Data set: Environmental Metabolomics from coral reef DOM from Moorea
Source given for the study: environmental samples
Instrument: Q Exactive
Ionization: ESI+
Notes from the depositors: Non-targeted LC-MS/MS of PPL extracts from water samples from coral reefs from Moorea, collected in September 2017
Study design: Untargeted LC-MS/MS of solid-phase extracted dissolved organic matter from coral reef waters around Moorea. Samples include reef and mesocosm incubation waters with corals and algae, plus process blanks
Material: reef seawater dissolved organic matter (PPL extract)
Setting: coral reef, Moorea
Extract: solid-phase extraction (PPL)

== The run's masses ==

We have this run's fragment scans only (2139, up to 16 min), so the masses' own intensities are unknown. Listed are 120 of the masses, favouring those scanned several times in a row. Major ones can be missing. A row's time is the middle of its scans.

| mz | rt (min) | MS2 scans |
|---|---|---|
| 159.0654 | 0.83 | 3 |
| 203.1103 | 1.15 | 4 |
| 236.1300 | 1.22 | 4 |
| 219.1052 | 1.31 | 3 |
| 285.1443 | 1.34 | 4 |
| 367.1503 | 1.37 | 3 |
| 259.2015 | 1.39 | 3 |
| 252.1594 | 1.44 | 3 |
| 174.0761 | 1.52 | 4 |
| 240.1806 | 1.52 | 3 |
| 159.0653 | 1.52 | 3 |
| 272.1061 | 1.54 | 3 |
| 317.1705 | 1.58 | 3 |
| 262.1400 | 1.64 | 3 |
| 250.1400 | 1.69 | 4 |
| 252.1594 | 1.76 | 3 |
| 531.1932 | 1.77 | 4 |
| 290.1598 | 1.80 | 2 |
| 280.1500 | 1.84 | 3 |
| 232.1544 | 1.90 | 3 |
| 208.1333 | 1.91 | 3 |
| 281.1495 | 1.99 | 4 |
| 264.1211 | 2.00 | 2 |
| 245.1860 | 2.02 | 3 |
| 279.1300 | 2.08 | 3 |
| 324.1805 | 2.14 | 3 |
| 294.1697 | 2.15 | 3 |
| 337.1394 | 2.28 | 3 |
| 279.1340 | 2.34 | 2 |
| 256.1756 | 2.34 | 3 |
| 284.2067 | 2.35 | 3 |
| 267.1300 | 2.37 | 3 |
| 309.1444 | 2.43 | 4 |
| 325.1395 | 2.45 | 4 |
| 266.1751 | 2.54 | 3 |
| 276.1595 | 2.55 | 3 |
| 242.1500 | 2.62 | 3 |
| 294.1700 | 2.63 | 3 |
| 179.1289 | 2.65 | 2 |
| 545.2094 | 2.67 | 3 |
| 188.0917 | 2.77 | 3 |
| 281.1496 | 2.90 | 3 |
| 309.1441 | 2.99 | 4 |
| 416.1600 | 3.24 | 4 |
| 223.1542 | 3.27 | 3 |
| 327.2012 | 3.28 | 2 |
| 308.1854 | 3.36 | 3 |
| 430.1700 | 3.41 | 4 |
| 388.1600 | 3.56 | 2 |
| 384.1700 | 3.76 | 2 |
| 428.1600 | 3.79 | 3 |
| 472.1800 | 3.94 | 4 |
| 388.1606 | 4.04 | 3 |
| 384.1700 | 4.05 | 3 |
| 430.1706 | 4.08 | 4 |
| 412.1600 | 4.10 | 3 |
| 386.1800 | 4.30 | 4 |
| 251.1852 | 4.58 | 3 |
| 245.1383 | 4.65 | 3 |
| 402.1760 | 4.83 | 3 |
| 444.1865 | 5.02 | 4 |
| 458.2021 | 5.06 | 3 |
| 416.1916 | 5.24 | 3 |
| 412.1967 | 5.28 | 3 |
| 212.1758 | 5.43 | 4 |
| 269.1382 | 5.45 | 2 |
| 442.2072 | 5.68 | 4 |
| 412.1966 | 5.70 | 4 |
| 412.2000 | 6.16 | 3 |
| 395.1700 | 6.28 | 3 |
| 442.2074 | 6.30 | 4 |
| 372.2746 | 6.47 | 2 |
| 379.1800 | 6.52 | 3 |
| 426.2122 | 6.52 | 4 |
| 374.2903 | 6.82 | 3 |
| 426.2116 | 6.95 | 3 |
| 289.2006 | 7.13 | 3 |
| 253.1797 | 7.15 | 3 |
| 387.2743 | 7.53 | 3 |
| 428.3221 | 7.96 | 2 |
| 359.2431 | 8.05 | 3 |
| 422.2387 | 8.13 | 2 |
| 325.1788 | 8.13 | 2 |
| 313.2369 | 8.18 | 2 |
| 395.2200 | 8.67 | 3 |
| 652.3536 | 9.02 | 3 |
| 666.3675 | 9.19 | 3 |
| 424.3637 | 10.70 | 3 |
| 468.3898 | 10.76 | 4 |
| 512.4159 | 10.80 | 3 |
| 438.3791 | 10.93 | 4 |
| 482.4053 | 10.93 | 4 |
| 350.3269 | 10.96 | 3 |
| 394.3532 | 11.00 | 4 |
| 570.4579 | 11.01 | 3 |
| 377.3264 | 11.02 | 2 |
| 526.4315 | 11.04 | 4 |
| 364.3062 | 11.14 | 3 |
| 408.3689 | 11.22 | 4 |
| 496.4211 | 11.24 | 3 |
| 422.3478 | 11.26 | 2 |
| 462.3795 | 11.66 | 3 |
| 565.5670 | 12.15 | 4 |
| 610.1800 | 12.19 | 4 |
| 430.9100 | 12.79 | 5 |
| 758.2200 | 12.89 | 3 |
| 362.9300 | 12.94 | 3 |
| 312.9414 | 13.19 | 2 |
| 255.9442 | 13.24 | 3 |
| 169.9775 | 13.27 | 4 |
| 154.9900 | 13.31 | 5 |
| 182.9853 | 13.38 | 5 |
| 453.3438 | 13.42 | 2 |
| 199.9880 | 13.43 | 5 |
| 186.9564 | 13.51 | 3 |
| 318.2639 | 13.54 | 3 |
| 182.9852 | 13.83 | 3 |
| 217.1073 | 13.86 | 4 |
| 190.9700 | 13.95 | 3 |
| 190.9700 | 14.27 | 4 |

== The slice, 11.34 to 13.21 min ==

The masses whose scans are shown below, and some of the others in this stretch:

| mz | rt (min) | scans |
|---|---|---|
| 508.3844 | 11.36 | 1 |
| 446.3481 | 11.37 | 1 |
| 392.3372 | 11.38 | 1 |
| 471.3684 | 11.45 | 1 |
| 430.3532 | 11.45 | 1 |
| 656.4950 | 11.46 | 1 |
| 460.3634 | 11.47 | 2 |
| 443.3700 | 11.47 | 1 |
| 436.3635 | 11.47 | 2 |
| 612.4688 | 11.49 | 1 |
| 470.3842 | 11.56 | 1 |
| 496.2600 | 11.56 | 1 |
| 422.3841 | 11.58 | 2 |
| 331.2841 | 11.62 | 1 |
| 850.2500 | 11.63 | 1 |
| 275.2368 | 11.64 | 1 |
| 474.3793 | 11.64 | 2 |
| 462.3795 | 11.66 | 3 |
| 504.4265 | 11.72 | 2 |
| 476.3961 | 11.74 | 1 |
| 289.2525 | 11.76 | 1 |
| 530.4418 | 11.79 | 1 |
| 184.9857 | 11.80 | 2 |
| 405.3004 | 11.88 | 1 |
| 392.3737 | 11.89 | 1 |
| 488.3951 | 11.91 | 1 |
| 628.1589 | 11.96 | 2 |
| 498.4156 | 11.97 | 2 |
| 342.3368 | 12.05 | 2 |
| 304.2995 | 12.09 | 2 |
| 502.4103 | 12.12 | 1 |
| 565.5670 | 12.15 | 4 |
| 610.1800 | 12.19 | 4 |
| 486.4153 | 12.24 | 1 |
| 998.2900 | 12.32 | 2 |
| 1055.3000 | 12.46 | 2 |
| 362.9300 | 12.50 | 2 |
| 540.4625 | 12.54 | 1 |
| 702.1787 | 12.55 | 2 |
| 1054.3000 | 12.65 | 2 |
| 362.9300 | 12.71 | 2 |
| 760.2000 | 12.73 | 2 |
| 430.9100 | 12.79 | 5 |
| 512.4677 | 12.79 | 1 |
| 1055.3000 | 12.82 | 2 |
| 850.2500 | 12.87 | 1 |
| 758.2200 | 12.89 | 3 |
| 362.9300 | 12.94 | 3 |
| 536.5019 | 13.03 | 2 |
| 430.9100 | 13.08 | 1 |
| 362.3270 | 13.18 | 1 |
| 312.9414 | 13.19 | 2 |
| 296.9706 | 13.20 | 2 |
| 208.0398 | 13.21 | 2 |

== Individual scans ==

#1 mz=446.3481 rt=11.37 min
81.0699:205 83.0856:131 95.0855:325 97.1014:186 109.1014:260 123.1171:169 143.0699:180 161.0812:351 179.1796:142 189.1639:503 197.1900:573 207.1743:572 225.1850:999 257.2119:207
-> Likely formula C24H44O6 ([M+NH4]+, ion C24H48NO6+). (p = 0.93).
Peak formulas, by exact mass: 81.0699 C6H9+ | 83.0856 C6H11+ | 95.0855 C7H11+ | 97.1014 C7H13+ | 109.1014 C8H13+ | 123.1171 C9H15+ | 143.0699 C7H11O3+ | 161.0812 C7H13O4+ | 179.1796 C13H23+ | 189.1639 C14H21+ | 197.1900 C13H25O+ | 207.1743 C14H23O+ | 225.1850 C14H25O2+ | 257.2119 C15H29O3+

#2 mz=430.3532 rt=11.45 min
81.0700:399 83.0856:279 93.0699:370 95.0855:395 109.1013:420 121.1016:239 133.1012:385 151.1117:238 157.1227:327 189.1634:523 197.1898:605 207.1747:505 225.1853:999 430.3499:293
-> Ion formula C24H48NO5+; adduct and structure open. (p = 0.98).
Peak formulas, by exact mass: 81.0700 C6H9+ | 83.0856 C6H11+ | 93.0699 C7H9+ | 95.0855 C7H11+ | 109.1013 C8H13+ | 121.1016 C9H13+ | 133.1012 C10H13+ | 151.1117 C10H15O+ | 157.1227 C9H17O2+ | 189.1634 C14H21+ | 197.1898 C13H25O+ | 207.1747 C14H23O+ | 225.1853 C14H25O2+ | 430.3499 C24H48NO5+ precursor

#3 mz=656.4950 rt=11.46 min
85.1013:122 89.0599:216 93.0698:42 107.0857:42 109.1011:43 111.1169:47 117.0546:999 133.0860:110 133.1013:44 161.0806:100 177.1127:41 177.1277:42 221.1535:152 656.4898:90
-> Likely formula C33H66O11 ([M+NH4]+, ion C33H70NO11+). (p = 0.96).
Ranked candidates for C33H66O11 [M+NH4]+: CCCCCCCCCCCCCCOCCOCCOCCOCCOCCOCCOCCOCCOCC(=O)OC (in silico) 0.15 | other 0.85
Peak formulas, by exact mass: 85.1013 C6H13+ | 89.0599 C4H9O2+ | 93.0698 C7H9+ | 107.0857 C8H11+ | 109.1011 C8H13+ | 111.1169 C8H15+ | 117.0546 C5H9O3+ | 133.0860 C6H13O3+ | 133.1013 C10H13+ | 161.0806 C7H13O4+ | 177.1127 C8H17O4+ | 177.1277 C12H17O+ | 221.1535 C14H21O2+ | 656.4898 C33H70NO11+ precursor

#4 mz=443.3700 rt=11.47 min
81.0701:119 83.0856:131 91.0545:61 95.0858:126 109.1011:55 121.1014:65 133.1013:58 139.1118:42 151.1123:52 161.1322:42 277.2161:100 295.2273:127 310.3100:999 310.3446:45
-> Fragments with one fitting formula: 151.1123 C10H15O+, 133.1013 C10H13+, 121.1014 C9H13+, 109.1011 C8H13+, 95.0858 C7H11+, 91.0545 C7H7+, 83.0856 C6H11+, 81.0701 C6H9+.

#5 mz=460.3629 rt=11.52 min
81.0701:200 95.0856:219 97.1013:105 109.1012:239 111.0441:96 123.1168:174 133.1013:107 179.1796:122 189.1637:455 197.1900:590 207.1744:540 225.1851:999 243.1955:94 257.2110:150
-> Likely formula C25H46O6 ([M+NH4]+, ion C25H50NO6+). (p = 0.90).
Peak formulas, by exact mass: 81.0701 C6H9+ | 95.0856 C7H11+ | 97.1013 C7H13+ | 109.1012 C8H13+ | 111.0441 C6H7O2+ | 123.1168 C9H15+ | 133.1013 C10H13+ | 179.1796 C13H23+ | 189.1637 C14H21+ | 197.1900 C13H25O+ | 207.1744 C14H23O+ | 225.1851 C14H25O2+ | 243.1955 C14H27O3+ | 257.2110 C15H29O3+

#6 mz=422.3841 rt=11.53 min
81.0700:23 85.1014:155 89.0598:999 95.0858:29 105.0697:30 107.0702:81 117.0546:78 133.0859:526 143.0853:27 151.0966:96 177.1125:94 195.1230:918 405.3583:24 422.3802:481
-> Likely formula C23H48O5 ([M+NH4]+, ion C23H52NO5+). (p = 0.95). Likely class: Organooxygen compounds.
Ranked candidates for C23H48O5 [M+NH4]+: 2-[2-[2-(2-pentadecoxyethoxy)ethoxy]ethoxy]ethanol, CCCCCCCCCCCCCCCOCCOCCOCCOCCO 0.52 | other 0.48
Peak formulas, by exact mass: 85.1014 C6H13+ | 107.0702 C4H11O3+ | 117.0546 C5H9O3+ | 151.0966 C6H15O4+ | 195.1230 C8H19O5+ | 422.3802 C23H52NO5+ precursor

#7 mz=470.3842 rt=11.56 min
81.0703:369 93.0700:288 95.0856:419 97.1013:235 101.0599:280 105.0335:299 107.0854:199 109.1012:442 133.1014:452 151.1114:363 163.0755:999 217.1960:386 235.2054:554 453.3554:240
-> Ion formula C27H52NO5+; adduct and structure open. (p = 1.00). Likely class: Fatty Acyls.
Peak formulas, by exact mass: 81.0703 C6H9+ | 93.0700 C7H9+ | 95.0856 C7H11+ | 97.1013 C7H13+ | 101.0599 C5H9O2+ | 105.0335 C7H5O+ | 107.0854 C8H11+ | 109.1012 C8H13+ | 133.1014 C10H13+ | 151.1114 C10H15O+ | 163.0755 C10H11O2+ | 217.1960 C16H25+ | 235.2054 C16H27O+

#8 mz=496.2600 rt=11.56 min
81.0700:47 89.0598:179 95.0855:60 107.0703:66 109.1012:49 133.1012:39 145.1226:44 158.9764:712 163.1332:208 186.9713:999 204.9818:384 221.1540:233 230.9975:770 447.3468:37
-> Fragments with one fitting formula: 163.1332 C8H19O3+, 107.0703 C4H11O3+, 95.0855 C7H11+, 89.0598 C4H9O2+.

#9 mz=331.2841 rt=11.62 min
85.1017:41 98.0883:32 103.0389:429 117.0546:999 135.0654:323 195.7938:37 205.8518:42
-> Likely formula C19H38O4 ([M+H]+, ion C19H39O4+). (p = 0.94).
Peak formulas, by exact mass: 85.1017 C6H13+ | 103.0389 C4H7O3+ | 117.0546 C5H9O3+ | 135.0654 C5H11O4+

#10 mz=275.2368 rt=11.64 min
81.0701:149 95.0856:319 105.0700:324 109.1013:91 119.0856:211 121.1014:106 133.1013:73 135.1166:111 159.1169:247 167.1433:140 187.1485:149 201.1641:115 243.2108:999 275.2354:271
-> Ion formula C19H31O+; adduct and structure open. (p = 0.99).
Ranked candidates: COCC1(C)CCCC2(C)C3=C(CCC(OC)C3)CCC12 as [M+H-H2O]+ 0.19 | COCC12CCC3CCCCC1(C)C31CCC(C)=C1C2 as [M+H]+ 0.09 | other 0.72
Peak formulas, by exact mass: 81.0701 C6H9+ | 95.0856 C7H11+ | 105.0700 C8H9+ | 109.1013 C8H13+ | 119.0856 C9H11+ | 121.1014 C9H13+ | 133.1013 C10H13+ | 135.1166 C10H15+ | 159.1169 C12H15+ | 167.1433 C11H19O+ | 187.1485 C14H19+ (C5H12O lost) | 201.1641 C15H21+ (C4H10O lost) | 243.2108 C18H27+ (CH4O lost) | 275.2354 C19H31O+ precursor

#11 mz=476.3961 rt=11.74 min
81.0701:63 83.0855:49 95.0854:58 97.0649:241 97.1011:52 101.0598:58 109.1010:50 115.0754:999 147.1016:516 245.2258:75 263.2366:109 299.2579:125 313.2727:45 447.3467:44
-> Likely formula C26H50O6 ([M+NH4]+, ion C26H54NO6+). (p = 0.95). Likely class: Fatty Acyls.
Peak formulas, by exact mass: 81.0701 C6H9+ | 83.0855 C6H11+ | 95.0854 C7H11+ | 97.0649 C6H9O+ | 97.1011 C7H13+ | 101.0598 C5H9O2+ | 109.1010 C8H13+ | 115.0754 C6H11O2+ | 147.1016 C7H15O3+ | 245.2258 C18H29+ | 299.2579 C18H35O3+ | 313.2727 C19H37O3+

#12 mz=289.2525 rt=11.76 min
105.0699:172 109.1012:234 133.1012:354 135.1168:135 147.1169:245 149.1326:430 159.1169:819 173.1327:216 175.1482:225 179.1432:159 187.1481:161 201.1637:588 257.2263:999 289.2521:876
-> Ion formula C20H33O+; adduct and structure open. (p = 1.00).
Peak formulas, by exact mass: 105.0699 C8H9+ | 109.1012 C8H13+ | 133.1012 C10H13+ | 135.1168 C10H15+ | 147.1169 C11H15+ | 149.1326 C11H17+ | 159.1169 C12H15+ | 173.1327 C13H17+ | 175.1482 C13H19+ | 179.1432 C12H19O+ | 187.1481 C14H19+ | 201.1637 C15H21+ (C5H12O lost) | 257.2263 C19H29+ (CH4O lost) | 289.2521 C20H33O+ precursor

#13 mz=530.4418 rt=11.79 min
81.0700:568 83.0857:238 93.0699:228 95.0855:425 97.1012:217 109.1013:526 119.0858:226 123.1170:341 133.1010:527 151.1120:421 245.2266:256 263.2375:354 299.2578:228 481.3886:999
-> Likely formula C30H56O6 ([M+NH4]+, ion C30H60NO6+). (p = 0.99). Likely class: Fatty Acyls.
Peak formulas, by exact mass: 81.0700 C6H9+ | 83.0857 C6H11+ | 93.0699 C7H9+ | 95.0855 C7H11+ | 97.1012 C7H13+ | 109.1013 C8H13+ | 119.0858 C9H11+ | 123.1170 C9H15+ | 133.1010 C10H13+ | 151.1120 C10H15O+ | 245.2266 C18H29+ | 263.2375 C18H31O+ | 299.2578 C18H35O3+ | 481.3886 C29H53O5+

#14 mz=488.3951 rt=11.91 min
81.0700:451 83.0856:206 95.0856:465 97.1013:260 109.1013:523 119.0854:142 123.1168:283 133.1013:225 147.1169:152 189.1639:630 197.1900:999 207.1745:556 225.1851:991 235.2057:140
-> Likely formula C27H50O6 ([M+NH4]+, ion C27H54NO6+). (p = 0.97).
Peak formulas, by exact mass: 81.0700 C6H9+ | 83.0856 C6H11+ | 95.0856 C7H11+ | 97.1013 C7H13+ | 109.1013 C8H13+ | 119.0854 C9H11+ | 123.1168 C9H15+ | 133.1013 C10H13+ | 147.1169 C11H15+ | 189.1639 C14H21+ | 197.1900 C13H25O+ | 207.1745 C14H23O+ | 225.1851 C14H25O2+ | 235.2057 C16H27O+

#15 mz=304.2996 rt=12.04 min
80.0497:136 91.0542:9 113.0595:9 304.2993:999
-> Ion formula C21H38N+; adduct and structure open. (p = 1.00). Likely class: Pyridines and derivatives.
Peak formulas, by exact mass: 80.0497 C5H6N+ | 91.0542 C7H7+ | 304.2993 C21H38N+ precursor

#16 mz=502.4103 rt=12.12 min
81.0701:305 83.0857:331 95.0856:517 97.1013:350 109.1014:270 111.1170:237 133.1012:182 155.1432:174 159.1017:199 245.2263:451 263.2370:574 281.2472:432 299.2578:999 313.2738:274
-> Ion formula C28H56NO6+; adduct and structure open. (p = 0.95).
Peak formulas, by exact mass: 81.0701 C6H9+ | 83.0857 C6H11+ | 95.0856 C7H11+ | 97.1013 C7H13+ | 109.1014 C8H13+ | 111.1170 C8H15+ | 133.1012 C10H13+ | 155.1432 C10H19O+ | 159.1017 C8H15O3+ | 245.2263 C18H29+ | 263.2370 C18H31O+ | 281.2472 C18H33O2+ | 299.2578 C18H35O3+ | 313.2738 C19H37O3+

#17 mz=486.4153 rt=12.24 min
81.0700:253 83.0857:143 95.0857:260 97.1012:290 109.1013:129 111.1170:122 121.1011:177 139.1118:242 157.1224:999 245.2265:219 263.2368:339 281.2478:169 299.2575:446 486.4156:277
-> Ion formula probably C28H56NO5+. (p = 0.88).
Peak formulas, by exact mass: 81.0700 C6H9+ | 83.0857 C6H11+ | 95.0857 C7H11+ | 97.1012 C7H13+ | 109.1013 C8H13+ | 111.1170 C8H15+ | 121.1011 C9H13+ | 139.1118 C9H15O+ | 157.1224 C9H17O2+ | 245.2265 C18H29+ | 263.2368 C18H31O+ | 281.2478 C18H33O2+ | 299.2575 C18H35O3+ | 486.4156 C28H56NO5+ precursor

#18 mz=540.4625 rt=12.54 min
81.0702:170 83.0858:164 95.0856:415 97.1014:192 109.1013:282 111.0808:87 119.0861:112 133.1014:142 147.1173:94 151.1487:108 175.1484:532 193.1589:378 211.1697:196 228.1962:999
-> Ion formula probably C32H62NO5+. (p = 0.76).
Peak formulas, by exact mass: 81.0702 C6H9+ | 83.0858 C6H11+ | 95.0856 C7H11+ | 97.1014 C7H13+ | 109.1013 C8H13+ | 111.0808 C7H11O+ | 119.0861 C9H11+ | 133.1014 C10H13+ | 147.1173 C11H15+ | 151.1487 C11H19+ | 175.1484 C13H19+ | 193.1589 C13H21O+ | 211.1697 C13H23O2+ | 228.1962 C13H26NO2+

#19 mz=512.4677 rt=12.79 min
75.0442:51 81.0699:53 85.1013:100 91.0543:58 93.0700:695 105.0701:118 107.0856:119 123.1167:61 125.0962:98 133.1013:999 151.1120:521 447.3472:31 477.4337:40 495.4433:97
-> Ion formula C31H62NO4+; adduct and structure open. (p = 0.97).
Peak formulas, by exact mass: 75.0442 C3H7O2+ | 81.0699 C6H9+ | 85.1013 C6H13+ | 91.0543 C7H7+ | 93.0700 C7H9+ | 105.0701 C8H9+ | 107.0856 C8H11+ | 123.1167 C9H15+ | 125.0962 C8H13O+ | 133.1013 C10H13+ | 151.1120 C10H15O+

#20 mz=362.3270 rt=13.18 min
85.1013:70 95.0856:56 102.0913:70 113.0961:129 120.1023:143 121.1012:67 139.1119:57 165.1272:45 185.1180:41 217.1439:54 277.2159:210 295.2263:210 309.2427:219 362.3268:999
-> Likely formula C20H44NO4 ([M]+, ion C20H44NO4+). (p = 0.87).
Peak formulas, by exact mass: 85.1013 C6H13+ | 95.0856 C7H11+ | 102.0913 C5H12NO+ | 113.0961 C7H13O+ | 120.1023 C5H14NO2+ | 121.1012 C9H13+ | 139.1119 C9H15O+ | 165.1272 C11H17O+ | 185.1180 C10H17O3+ | 362.3268 C20H44NO4+ precursor

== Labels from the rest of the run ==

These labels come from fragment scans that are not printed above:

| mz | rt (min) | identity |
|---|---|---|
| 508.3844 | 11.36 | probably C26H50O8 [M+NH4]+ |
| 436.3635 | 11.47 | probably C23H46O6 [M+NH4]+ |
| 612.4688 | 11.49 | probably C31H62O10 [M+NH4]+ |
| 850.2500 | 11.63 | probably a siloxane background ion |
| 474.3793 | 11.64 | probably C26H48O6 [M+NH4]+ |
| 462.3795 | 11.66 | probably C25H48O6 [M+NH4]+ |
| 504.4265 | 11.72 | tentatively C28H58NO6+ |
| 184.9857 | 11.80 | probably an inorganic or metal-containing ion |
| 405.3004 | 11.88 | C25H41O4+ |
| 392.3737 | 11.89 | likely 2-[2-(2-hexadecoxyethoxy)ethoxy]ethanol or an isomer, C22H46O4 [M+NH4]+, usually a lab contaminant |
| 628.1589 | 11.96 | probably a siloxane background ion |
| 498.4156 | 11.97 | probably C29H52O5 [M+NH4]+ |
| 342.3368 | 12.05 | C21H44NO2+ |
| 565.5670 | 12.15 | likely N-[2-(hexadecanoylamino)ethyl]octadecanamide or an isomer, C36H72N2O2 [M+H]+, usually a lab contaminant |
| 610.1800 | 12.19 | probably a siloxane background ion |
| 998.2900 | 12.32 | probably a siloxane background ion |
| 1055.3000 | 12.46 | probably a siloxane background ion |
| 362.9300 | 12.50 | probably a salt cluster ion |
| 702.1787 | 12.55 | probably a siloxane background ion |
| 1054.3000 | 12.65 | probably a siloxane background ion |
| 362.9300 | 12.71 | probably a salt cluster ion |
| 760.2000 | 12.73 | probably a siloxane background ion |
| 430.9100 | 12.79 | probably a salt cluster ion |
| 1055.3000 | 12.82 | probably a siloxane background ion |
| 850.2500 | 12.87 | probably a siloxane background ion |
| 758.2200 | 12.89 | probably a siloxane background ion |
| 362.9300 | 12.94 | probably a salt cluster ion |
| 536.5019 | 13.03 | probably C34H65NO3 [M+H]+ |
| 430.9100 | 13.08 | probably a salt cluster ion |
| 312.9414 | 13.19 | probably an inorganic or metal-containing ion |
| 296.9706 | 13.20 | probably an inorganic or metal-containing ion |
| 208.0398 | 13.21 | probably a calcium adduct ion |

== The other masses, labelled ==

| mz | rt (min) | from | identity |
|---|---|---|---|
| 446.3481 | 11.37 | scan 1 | probably C24H44O6 [M+NH4]+ |
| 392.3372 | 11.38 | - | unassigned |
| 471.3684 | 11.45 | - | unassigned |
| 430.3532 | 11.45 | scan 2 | C24H48NO5+ |
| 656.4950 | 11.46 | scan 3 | probably C33H66O11 [M+NH4]+ |
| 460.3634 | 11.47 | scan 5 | probably C25H46O6 [M+NH4]+ |
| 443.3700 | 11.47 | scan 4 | unassigned |
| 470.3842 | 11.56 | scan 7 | C27H52NO5+ |
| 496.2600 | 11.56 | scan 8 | unassigned |
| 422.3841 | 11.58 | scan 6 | probably C23H48O5 [M+NH4]+, in a PEG-type series, so probably a contaminant |
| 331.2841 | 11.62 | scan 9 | probably C19H38O4 [M+H]+ |
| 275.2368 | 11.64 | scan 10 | C19H31O+ |
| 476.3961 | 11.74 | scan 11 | probably C26H50O6 [M+NH4]+ |
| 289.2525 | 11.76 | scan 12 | C20H33O+ |
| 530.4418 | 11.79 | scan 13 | probably C30H56O6 [M+NH4]+ |
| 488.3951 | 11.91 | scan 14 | probably C27H50O6 [M+NH4]+ |
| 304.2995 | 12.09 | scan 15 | C21H38N+ |
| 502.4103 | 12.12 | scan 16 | C28H56NO6+ |
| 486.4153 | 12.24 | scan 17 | tentatively C28H56NO5+ |
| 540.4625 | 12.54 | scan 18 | tentatively C32H62NO5+ |
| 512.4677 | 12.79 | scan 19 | C31H62NO4+ |
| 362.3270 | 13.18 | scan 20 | probably C20H44NO4 [M]+ |